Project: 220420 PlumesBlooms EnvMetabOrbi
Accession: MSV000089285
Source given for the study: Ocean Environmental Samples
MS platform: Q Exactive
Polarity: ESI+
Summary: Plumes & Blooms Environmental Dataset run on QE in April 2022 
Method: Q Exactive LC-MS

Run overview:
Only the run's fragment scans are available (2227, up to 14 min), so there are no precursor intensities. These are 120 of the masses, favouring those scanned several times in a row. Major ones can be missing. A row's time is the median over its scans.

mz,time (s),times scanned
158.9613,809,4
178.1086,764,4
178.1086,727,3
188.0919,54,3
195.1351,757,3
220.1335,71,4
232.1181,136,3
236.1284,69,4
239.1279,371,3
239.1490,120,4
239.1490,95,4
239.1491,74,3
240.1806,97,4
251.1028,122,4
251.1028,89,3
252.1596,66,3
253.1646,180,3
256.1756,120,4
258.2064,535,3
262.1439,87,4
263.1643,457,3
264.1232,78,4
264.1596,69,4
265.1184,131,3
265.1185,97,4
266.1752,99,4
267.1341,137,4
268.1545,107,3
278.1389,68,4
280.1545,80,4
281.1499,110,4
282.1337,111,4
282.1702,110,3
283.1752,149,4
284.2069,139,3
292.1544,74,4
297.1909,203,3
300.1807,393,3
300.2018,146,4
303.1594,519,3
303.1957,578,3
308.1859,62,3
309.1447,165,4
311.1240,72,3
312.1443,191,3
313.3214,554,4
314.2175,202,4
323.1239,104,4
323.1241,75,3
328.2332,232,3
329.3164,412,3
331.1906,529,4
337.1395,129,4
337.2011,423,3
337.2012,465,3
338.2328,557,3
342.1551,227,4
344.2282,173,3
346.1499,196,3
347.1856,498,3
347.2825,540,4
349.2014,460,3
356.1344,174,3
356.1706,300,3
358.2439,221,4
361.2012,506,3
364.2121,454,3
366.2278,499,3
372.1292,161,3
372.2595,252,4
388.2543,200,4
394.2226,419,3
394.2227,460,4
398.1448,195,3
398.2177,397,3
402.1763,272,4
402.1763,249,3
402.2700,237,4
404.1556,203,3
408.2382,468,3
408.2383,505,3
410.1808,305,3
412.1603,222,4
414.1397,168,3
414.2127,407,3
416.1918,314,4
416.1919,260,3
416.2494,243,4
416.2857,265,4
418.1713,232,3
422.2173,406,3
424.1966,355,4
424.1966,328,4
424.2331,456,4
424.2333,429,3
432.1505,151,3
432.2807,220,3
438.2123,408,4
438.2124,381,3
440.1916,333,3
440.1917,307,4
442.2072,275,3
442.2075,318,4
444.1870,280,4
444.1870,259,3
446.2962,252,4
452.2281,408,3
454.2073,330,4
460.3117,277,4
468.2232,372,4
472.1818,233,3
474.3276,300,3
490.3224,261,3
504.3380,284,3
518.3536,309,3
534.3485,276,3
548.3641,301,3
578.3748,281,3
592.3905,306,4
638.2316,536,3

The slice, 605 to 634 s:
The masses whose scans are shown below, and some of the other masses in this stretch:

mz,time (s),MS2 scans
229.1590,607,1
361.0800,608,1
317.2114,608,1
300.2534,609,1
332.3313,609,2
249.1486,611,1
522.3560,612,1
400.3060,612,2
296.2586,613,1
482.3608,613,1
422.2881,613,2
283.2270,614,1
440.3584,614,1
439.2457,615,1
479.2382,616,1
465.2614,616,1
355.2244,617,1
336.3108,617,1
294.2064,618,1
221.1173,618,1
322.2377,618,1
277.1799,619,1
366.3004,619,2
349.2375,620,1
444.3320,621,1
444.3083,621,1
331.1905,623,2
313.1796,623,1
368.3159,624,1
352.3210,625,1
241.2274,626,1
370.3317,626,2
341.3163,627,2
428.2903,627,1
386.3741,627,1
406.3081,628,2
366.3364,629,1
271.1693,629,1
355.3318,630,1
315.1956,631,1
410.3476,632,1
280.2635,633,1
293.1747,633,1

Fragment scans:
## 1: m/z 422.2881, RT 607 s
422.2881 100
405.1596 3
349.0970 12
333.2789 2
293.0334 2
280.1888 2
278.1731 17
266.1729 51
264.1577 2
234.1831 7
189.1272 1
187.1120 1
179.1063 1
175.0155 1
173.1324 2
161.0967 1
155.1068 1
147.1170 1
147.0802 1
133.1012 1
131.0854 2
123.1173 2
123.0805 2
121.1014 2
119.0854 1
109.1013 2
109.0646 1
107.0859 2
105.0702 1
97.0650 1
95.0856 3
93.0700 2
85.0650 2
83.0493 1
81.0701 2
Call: Ion formula probably C22H41NNaO5+.
Assigned peaks: 422.2881: precursor; 280.1888: C14H27NNaO3+; 278.1731: C14H25NNaO3+; 266.1729: C13H25NNaO3+; 264.1577: C13H23NNaO3+; 234.1831: C13H25NNaO+; 121.1014: C9H13+; 109.1013: C8H13+; 95.0856: C7H11+; 81.0701: C6H9+

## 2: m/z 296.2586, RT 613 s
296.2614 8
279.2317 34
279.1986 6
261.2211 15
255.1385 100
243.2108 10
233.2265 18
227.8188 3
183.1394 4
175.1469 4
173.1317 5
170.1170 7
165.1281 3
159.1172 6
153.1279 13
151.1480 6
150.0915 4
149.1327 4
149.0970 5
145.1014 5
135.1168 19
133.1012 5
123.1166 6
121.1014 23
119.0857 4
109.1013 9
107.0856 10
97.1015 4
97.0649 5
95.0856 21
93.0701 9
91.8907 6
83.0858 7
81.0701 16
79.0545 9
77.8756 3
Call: Composition C18H34NO2+; not identified further.
Assigned peaks: 296.2614: precursor; 279.2317: C18H31O2+ (loss of NH3); 261.2211: C18H29O+ (loss of H2O + NH3); 243.2108: C18H27+ (loss of 2 H2O + NH3); 233.2265: C17H29+ (loss of CH5NO2); 170.1170: C9H16NO2+; 159.1172: C12H15+; 153.1279: C10H17O+; 151.1480: C11H19+; 149.1327: C11H17+; 149.0970: C10H13O+; 145.1014: C11H13+; 135.1168: C10H15+; 133.1012: C10H13+; 123.1166: C9H15+; 121.1014: C9H13+; 109.1013: C8H13+; 107.0856: C8H11+; 97.1015: C7H13+; 97.0649: C6H9O+; 95.0856: C7H11+; 93.0701: C7H9+; 83.0858: C6H11+; 81.0701: C6H9+; 79.0545: C6H7+

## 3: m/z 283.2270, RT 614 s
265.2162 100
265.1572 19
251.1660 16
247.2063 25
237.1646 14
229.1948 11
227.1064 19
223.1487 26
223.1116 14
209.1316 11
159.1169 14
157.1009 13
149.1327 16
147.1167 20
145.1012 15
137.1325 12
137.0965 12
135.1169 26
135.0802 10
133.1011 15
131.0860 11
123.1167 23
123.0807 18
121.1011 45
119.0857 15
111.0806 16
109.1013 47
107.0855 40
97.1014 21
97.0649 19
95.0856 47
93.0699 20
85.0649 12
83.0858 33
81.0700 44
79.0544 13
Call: Composition C17H31O3+; not identified further.
Assigned peaks: 265.2162: C17H29O2+ (loss of H2O); 247.2063: C17H27O+ (loss of 2 H2O); 229.1948: C17H25+ (loss of 3 H2O); 149.1327: C11H17+; 147.1167: C11H15+; 145.1012: C11H13+; 137.1325: C10H17+; 137.0965: C9H13O+; 135.1169: C10H15+; 135.0802: C9H11O+; 133.1011: C10H13+; 131.0860: C10H11+; 123.1167: C9H15+; 123.0807: C8H11O+; 121.1011: C9H13+; 119.0857: C9H11+; 111.0806: C7H11O+; 109.1013: C8H13+; 107.0855: C8H11+; 97.1014: C7H13+; 97.0649: C6H9O+; 95.0856: C7H11+; 93.0699: C7H9+; 85.0649: C5H9O+; 83.0858: C6H11+; 81.0700: C6H9+; 79.0544: C6H7+

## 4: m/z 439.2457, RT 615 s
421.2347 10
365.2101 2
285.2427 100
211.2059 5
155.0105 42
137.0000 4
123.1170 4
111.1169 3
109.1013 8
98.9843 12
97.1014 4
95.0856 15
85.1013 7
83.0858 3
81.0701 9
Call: Composition C20H40O8P+; not identified further.
Assigned peaks: 421.2347: C20H38O7P+ (loss of H2O); 285.2427: C17H33O3+; 211.2059: C14H27O+; 155.0105: C3H8O5P+; 109.1013: C8H13+; 98.9843: H4O4P+; 95.0856: C7H11+; 85.1013: C6H13+; 81.0701: C6H9+

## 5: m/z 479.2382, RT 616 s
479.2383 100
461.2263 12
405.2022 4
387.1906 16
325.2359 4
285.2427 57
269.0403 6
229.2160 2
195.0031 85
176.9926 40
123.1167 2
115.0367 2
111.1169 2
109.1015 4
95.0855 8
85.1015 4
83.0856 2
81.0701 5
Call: Likely the lipid LPG 14:0 (C20H41O9P, [M+Na]+).
Assigned peaks: 479.2383: precursor; 405.2022: C17H35NaO7P+ (loss of C3H6O2); 387.1906: C17H33NaO6P+ (loss of C3H8O3); 325.2359: C17H34NaO4+; 285.2427: C17H33O3+; 269.0403: C6H15NaO8P+; 195.0031: C3H9NaO6P+; 176.9926: C3H7NaO5P+; 109.1015: C8H13+; 95.0855: C7H11+; 85.1015: C6H13+; 81.0701: C6H9+

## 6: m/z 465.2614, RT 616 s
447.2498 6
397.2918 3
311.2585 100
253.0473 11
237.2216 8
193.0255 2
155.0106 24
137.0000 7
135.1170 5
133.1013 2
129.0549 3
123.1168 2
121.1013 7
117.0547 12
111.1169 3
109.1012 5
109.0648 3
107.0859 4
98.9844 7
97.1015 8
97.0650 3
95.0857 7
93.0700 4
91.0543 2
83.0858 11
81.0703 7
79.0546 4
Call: [M+K]+ of C24H42O6; a weak lead is CC(C)(C)CC(C)(C)c1ccc(OCCOCCOCCOCCOCCO)cc1 or something close to it. This ion alone may not settle the call.
Assigned peaks: 311.2585: C19H35O3+; 253.0473: C10H14KO5+; 237.2216: C16H29O+; 155.0106: C5H8KO3+; 137.0000: C5H6KO2+; 135.1170: C10H15+; 121.1013: C9H13+; 117.0547: C5H9O3+; 109.1012: C8H13+; 98.9844: C2H4KO2+; 97.1015: C7H13+; 95.0857: C7H11+; 93.0700: C7H9+; 83.0858: C6H11+; 81.0703: C6H9+

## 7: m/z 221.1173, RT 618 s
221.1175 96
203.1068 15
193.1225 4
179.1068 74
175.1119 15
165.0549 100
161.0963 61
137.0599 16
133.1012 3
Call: Composition C13H17O3+; not identified further.
Assigned peaks: 221.1175: precursor; 203.1068: C13H15O2+ (loss of H2O); 193.1225: C12H17O2+ (loss of CO); 179.1068: C11H15O2+ (loss of C2H2O); 175.1119: C12H15O+ (loss of CH2O2); 165.0549: C9H9O3+ (loss of C4H8); 161.0963: C11H13O+ (loss of C2H4O2); 137.0599: C8H9O2+ (loss of C5H8O)

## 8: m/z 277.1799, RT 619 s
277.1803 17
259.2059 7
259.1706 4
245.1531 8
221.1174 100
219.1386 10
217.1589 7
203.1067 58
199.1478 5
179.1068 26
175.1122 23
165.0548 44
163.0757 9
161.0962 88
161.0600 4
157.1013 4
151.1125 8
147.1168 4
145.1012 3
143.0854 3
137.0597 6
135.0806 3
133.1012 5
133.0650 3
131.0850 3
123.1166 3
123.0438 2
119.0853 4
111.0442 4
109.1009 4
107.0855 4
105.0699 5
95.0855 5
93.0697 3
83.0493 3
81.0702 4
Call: Composition C17H25O3+; not identified further.
Assigned peaks: 277.1803: precursor; 245.1531: C16H21O2+ (loss of CH4O); 221.1174: C13H17O3+ (loss of C4H8); 219.1386: C14H19O2+ (loss of C3H6O); 217.1589: C15H21O+ (loss of C2H4O2); 203.1067: C13H15O2+ (loss of C4H10O); 199.1478: C15H19+ (loss of C2H6O3); 179.1068: C11H15O2+ (loss of C6H10O); 175.1122: C12H15O+; 165.0548: C9H9O3+; 163.0757: C10H11O2+; 161.0962: C11H13O+; 157.1013: C12H13+; 151.1125: C10H15O+; 137.0597: C8H9O2+; 133.1012: C10H13+; 119.0853: C9H11+; 109.1009: C8H13+; 105.0699: C8H9+; 95.0855: C7H11+

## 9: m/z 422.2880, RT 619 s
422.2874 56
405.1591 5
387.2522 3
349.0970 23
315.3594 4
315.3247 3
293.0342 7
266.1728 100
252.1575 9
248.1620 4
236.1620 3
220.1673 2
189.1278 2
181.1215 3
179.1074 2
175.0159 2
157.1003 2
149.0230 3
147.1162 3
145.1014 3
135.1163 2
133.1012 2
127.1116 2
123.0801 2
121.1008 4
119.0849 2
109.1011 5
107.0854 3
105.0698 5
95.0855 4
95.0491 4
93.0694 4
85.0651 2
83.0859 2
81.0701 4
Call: Composition C22H41NNaO5+; not identified further. This ion alone may not settle the call.
Assigned peaks: 422.2874: precursor; 266.1728: C13H25NNaO3+; 252.1575: C12H23NNaO3+; 248.1620: C13H23NNaO2+; 109.1011: C8H13+; 105.0698: C8H9+; 81.0701: C6H9+

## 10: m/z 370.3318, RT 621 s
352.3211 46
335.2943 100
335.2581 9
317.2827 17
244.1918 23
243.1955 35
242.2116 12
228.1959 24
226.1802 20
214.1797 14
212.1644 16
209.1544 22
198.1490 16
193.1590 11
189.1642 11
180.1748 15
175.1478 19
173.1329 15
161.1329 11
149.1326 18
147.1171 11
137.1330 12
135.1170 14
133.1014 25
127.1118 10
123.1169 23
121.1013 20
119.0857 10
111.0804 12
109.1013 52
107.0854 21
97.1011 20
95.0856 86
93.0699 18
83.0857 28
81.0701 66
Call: C22H44NO3+; most likely C22H43NO3 as [M+H]+. No structure assigned.
Assigned peaks: 352.3211: C22H42NO2+ (loss of H2O); 335.2943: C22H39O2+ (loss of H2O + NH3); 244.1918: C13H26NO3+; 243.1955: C14H27O3+; 242.2116: C14H28NO2+; 228.1959: C13H26NO2+; 226.1802: C13H24NO2+; 214.1797: C12H24NO2+; 212.1644: C12H22NO2+; 198.1490: C11H20NO2+; 193.1590: C13H21O+; 189.1642: C14H21+; 180.1748: C12H22N+; 175.1478: C13H19+; 173.1329: C13H17+; 161.1329: C12H17+; 149.1326: C11H17+; 147.1171: C11H15+; 137.1330: C10H17+; 135.1170: C10H15+; 133.1014: C10H13+; 127.1118: C8H15O+; 123.1169: C9H15+; 121.1013: C9H13+; 119.0857: C9H11+; 111.0804: C7H11O+; 109.1013: C8H13+; 107.0854: C8H11+; 97.1011: C7H13+; 95.0856: C7H11+; 93.0699: C7H9+; 83.0857: C6H11+; 81.0701: C6H9+

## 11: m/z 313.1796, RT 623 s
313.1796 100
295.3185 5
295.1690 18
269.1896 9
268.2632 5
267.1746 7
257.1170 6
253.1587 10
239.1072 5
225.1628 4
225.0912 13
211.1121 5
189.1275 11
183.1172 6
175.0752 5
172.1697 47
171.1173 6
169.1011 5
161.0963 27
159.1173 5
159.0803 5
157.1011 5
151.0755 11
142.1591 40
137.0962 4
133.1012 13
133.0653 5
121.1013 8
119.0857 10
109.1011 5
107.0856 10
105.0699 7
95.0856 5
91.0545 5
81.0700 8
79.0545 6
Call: Composition C20H25O3+; not identified further.
Assigned peaks: 313.1796: precursor; 295.1690: C20H23O2+ (loss of H2O); 269.1896: C19H25O+ (loss of CO2); 267.1746: C19H23O+ (loss of CH2O2); 257.1170: C16H17O3+ (loss of C4H8); 253.1587: C18H21O+ (loss of C2H4O2); 239.1072: C16H15O2+ (loss of C4H10O); 225.0912: C15H13O2+ (loss of C5H12O); 211.1121: C15H15O+; 189.1275: C13H17O+; 183.1172: C14H15+; 175.0752: C11H11O2+; 171.1173: C13H15+; 169.1011: C13H13+; 161.0963: C11H13O+; 159.1173: C12H15+; 159.0803: C11H11O+; 157.1011: C12H13+; 151.0755: C9H11O2+; 137.0962: C9H13O+; 133.1012: C10H13+; 133.0653: C9H9O+; 121.1013: C9H13+; 119.0857: C9H11+; 109.1011: C8H13+; 107.0856: C8H11+; 105.0699: C8H9+; 95.0856: C7H11+; 91.0545: C7H7+; 81.0700: C6H9+; 79.0545: C6H7+

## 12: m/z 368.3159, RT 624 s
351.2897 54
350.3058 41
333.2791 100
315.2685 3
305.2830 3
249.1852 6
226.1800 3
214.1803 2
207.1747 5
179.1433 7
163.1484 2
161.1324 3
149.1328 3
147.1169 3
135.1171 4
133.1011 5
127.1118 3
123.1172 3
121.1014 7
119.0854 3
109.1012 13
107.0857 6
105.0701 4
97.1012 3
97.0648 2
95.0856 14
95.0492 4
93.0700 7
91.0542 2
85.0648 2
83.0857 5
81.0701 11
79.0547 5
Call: Composition C22H42NO3+; not identified further.
Assigned peaks: 351.2897: C22H39O3+ (loss of NH3); 350.3058: C22H40NO2+ (loss of H2O); 333.2791: C22H37O2+ (loss of H2O + NH3); 207.1747: C14H23O+; 179.1433: C12H19O+; 135.1171: C10H15+; 133.1011: C10H13+; 121.1014: C9H13+; 109.1012: C8H13+; 107.0857: C8H11+; 105.0701: C8H9+; 95.0856: C7H11+; 95.0492: C6H7O+; 93.0700: C7H9+; 83.0857: C6H11+; 81.0701: C6H9+; 79.0547: C6H7+

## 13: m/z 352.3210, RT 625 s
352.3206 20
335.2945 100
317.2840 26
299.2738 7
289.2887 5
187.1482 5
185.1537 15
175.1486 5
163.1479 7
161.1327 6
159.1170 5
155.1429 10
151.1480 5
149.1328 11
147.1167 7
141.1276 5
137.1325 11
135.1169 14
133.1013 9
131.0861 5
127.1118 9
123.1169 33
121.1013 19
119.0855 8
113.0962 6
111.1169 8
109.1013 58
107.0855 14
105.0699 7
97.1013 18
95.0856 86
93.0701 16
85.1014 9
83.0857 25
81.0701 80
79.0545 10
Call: Comes out with scan 10, and the two masses fit one molecule, C22H43NO3, as [M+H]+ there and [M+H-H2O]+ here. The ion is then C22H42NO2+.
Assigned peaks: 352.3206: precursor; 335.2945: C22H39O2+ (loss of NH3); 317.2840: C22H37O+ (loss of H2O + NH3); 299.2738: C22H35+ (loss of 2 H2O + NH3); 289.2887: C21H37+ (loss of CH5NO2); 187.1482: C14H19+; 185.1537: C11H21O2+; 175.1486: C13H19+; 163.1479: C12H19+; 161.1327: C12H17+; 159.1170: C12H15+; 155.1429: C10H19O+; 151.1480: C11H19+; 149.1328: C11H17+; 147.1167: C11H15+; 141.1276: C9H17O+; 137.1325: C10H17+; 135.1169: C10H15+; 133.1013: C10H13+; 131.0861: C10H11+; 127.1118: C8H15O+; 123.1169: C9H15+; 121.1013: C9H13+; 119.0855: C9H11+; 113.0962: C7H13O+; 111.1169: C8H15+; 109.1013: C8H13+; 107.0855: C8H11+; 105.0699: C8H9+; 97.1013: C7H13+; 95.0856: C7H11+; 93.0701: C7H9+; 85.1014: C6H13+; 83.0857: C6H11+; 81.0701: C6H9+; 79.0545: C6H7+

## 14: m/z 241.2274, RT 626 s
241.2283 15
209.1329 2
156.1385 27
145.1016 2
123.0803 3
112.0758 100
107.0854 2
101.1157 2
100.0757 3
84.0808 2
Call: Composition C14H29N2O+; not identified further.
Assigned peaks: 241.2283: precursor; 156.1385: C9H18NO+ (loss of C5H11N); 112.0758: C6H10NO+
Possible structures for C14H28N2O [M+H]+ (probability): N,N-dibutylpiperidine-1-carboxamide, CCCCN(CCCC)C(=O)N1CCCCC1: 30%; something else: 70%

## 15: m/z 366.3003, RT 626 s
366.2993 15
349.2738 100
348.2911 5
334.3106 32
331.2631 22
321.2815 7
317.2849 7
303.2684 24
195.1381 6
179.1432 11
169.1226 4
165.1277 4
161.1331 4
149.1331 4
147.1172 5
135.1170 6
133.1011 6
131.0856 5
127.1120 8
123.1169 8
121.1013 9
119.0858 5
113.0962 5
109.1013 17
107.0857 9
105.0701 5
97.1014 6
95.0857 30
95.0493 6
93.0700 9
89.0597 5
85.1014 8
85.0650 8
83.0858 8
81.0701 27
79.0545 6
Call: Composition C22H40NO3+; not identified further.
Assigned peaks: 366.2993: precursor; 349.2738: C22H37O3+ (loss of NH3); 348.2911: C22H38NO2+ (loss of H2O); 331.2631: C22H35O2+ (loss of H2O + NH3); 303.2684: C21H35O+ (loss of CH5NO2); 195.1381: C12H19O2+; 179.1432: C12H19O+; 147.1172: C11H15+; 135.1170: C10H15+; 133.1011: C10H13+; 131.0856: C10H11+; 127.1120: C8H15O+; 123.1169: C9H15+; 121.1013: C9H13+; 119.0858: C9H11+; 113.0962: C7H13O+; 109.1013: C8H13+; 107.0857: C8H11+; 105.0701: C8H9+; 97.1014: C7H13+; 95.0857: C7H11+; 95.0493: C6H7O+; 93.0700: C7H9+; 85.1014: C6H13+; 85.0650: C5H9O+; 83.0858: C6H11+; 81.0701: C6H9+; 79.0545: C6H7+

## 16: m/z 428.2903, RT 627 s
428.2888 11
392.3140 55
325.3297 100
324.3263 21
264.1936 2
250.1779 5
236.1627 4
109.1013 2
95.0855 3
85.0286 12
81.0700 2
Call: Neutral losses: HCl to 392.3140. By mass alone: 85.0286 C4H5O2+. No formula scored well. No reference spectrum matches.

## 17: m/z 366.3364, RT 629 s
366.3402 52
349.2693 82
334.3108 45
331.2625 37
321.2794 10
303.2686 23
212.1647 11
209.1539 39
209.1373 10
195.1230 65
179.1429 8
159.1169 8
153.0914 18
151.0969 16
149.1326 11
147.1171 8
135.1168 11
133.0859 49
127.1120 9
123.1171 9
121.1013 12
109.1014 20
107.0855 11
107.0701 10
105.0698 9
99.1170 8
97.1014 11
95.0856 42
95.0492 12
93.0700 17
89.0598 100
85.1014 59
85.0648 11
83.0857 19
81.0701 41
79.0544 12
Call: Neutral losses: CH4O to 334.3108. By mass alone: 159.1169 C12H15+, 153.0914 C9H13O2+, 151.0969 C6H15O4+, 149.1326 C11H17+, 147.1171 C11H15+, 135.1168 C10H15+, 133.0859 C6H13O3+, 127.1120 C8H15O+, 123.1171 C9H15+, 121.1013 C9H13+, 109.1014 C8H13+, 107.0855 C8H11+, 107.0701 C4H11O3+, 105.0698 C8H9+, 99.1170 C7H15+, 97.1014 C7H13+, 95.0856 C7H11+, 95.0492 C6H7O+, 93.0700 C7H9+, 89.0598 C4H9O2+, 85.1014 C6H13+, 85.0648 C5H9O+, 83.0857 C6H11+, 81.0701 C6H9+, 79.0544 C6H7+. Commonly read as 133.0859 (polyethylene glycol unit), 89.0598 (polyethylene glycol unit), though other structures fit. No formula scored well. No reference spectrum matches.

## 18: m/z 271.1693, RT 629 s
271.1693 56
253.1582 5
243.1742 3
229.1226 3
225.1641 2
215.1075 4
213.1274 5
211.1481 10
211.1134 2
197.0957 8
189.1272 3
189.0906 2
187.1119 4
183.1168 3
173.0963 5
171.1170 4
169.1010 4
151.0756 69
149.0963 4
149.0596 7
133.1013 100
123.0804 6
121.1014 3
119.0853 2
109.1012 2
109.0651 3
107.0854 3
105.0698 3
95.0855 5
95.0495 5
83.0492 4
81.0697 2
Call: Composition C18H23O2+; not identified further.
Assigned peaks: 271.1693: precursor; 253.1582: C18H21O+ (loss of H2O); 213.1274: C15H17O+ (loss of C3H6O); 211.1481: C16H19+ (loss of C2H4O2); 197.0957: C14H13O+ (loss of C4H10O); 173.0963: C12H13O+ (loss of C6H10O); 169.1010: C13H13+; 151.0756: C9H11O2+; 149.0596: C9H9O2+; 133.1013: C10H13+; 123.0804: C8H11O+; 95.0855: C7H11+; 95.0495: C6H7O+

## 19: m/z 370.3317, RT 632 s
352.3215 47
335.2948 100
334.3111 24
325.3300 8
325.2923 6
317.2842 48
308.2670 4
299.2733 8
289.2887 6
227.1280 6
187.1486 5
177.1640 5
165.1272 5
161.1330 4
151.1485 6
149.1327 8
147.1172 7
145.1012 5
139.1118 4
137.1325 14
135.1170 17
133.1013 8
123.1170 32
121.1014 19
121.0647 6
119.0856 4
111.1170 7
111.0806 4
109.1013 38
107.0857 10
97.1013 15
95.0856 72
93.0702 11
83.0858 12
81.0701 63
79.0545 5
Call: Composition C22H44NO3+; not identified further.
Assigned peaks: 352.3215: C22H42NO2+ (loss of H2O); 335.2948: C22H39O2+ (loss of H2O + NH3); 334.3111: C22H40NO+ (loss of 2 H2O); 317.2842: C22H37O+ (loss of 2 H2O + NH3); 299.2733: C22H35+; 289.2887: C21H37+; 187.1486: C14H19+; 177.1640: C13H21+; 165.1272: C11H17O+; 161.1330: C12H17+; 151.1485: C11H19+; 149.1327: C11H17+; 147.1172: C11H15+; 145.1012: C11H13+; 139.1118: C9H15O+; 137.1325: C10H17+; 135.1170: C10H15+; 133.1013: C10H13+; 123.1170: C9H15+; 121.1014: C9H13+; 121.0647: C8H9O+; 119.0856: C9H11+; 111.1170: C8H15+; 111.0806: C7H11O+; 109.1013: C8H13+; 107.0857: C8H11+; 97.1013: C7H13+; 95.0856: C7H11+; 93.0702: C7H9+; 83.0858: C6H11+; 81.0701: C6H9+; 79.0545: C6H7+

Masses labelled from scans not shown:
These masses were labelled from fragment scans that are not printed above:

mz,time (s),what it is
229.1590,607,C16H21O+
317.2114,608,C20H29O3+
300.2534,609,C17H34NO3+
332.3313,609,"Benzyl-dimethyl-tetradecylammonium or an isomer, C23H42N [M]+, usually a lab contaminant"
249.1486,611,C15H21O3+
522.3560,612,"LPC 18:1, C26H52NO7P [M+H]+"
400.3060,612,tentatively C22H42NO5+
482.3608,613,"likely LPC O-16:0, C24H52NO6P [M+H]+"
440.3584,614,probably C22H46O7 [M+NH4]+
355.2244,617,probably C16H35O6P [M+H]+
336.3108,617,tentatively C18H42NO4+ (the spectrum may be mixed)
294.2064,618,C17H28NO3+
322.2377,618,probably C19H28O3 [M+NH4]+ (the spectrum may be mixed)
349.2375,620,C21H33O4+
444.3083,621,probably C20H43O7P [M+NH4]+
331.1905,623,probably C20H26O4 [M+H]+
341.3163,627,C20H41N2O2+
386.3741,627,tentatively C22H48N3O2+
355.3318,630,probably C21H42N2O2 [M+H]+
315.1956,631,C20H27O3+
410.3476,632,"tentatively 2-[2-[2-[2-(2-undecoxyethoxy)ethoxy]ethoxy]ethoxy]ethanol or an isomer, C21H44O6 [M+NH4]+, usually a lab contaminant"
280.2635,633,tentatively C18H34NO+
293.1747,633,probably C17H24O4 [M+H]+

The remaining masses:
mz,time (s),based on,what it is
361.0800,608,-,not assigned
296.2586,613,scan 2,C18H34NO2+
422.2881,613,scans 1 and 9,tentatively C22H41NNaO5+
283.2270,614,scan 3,C17H31O3+
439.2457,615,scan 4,C20H40O8P+
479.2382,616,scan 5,"likely LPG 14:0, C20H41O9P [M+Na]+"
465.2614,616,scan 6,"tentatively CC(C)(C)CC(C)(C)c1ccc(OCCOCCOCCOCCOCCO)cc1 or an isomer, C24H42O6 [M+K]+, usually a lab contaminant"
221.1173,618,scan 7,C13H17O3+
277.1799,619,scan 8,C17H25O3+
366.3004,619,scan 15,C22H40NO3+
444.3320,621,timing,"probably [M+NH4]+ of the molecule that gives 465.2614 (tentatively CC(C)(C)CC(C)(C)c1ccc(OCCOCCOCCOCCOCCO)cc1 or an isomer), usually a lab contaminant"
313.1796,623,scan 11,C20H25O3+
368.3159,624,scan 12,C22H42NO3+
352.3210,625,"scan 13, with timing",probably [M+H-H2O]+ of the molecule that gives 370.3317 (C22H43NO3)
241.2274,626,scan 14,C14H29N2O+
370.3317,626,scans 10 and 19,probably C22H43NO3 [M+H]+
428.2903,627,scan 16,not assigned
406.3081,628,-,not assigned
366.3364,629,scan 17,not assigned
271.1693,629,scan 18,C18H23O2+

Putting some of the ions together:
- At 616 s, 2 masses probably come from one molecule, tentatively CC(C)(C)CC(C)(C)c1ccc(OCCOCCOCCOCCOCCO)cc1 or an isomer (C24H42O6), usually a lab contaminant: 465.2614 [M+K]+ and 444.3320 [M+NH4]+.
- At 626 s, 2 masses probably come from one molecule, C22H43NO3: 370.3317 [M+H]+ and 352.3210 [M+H-H2O]+.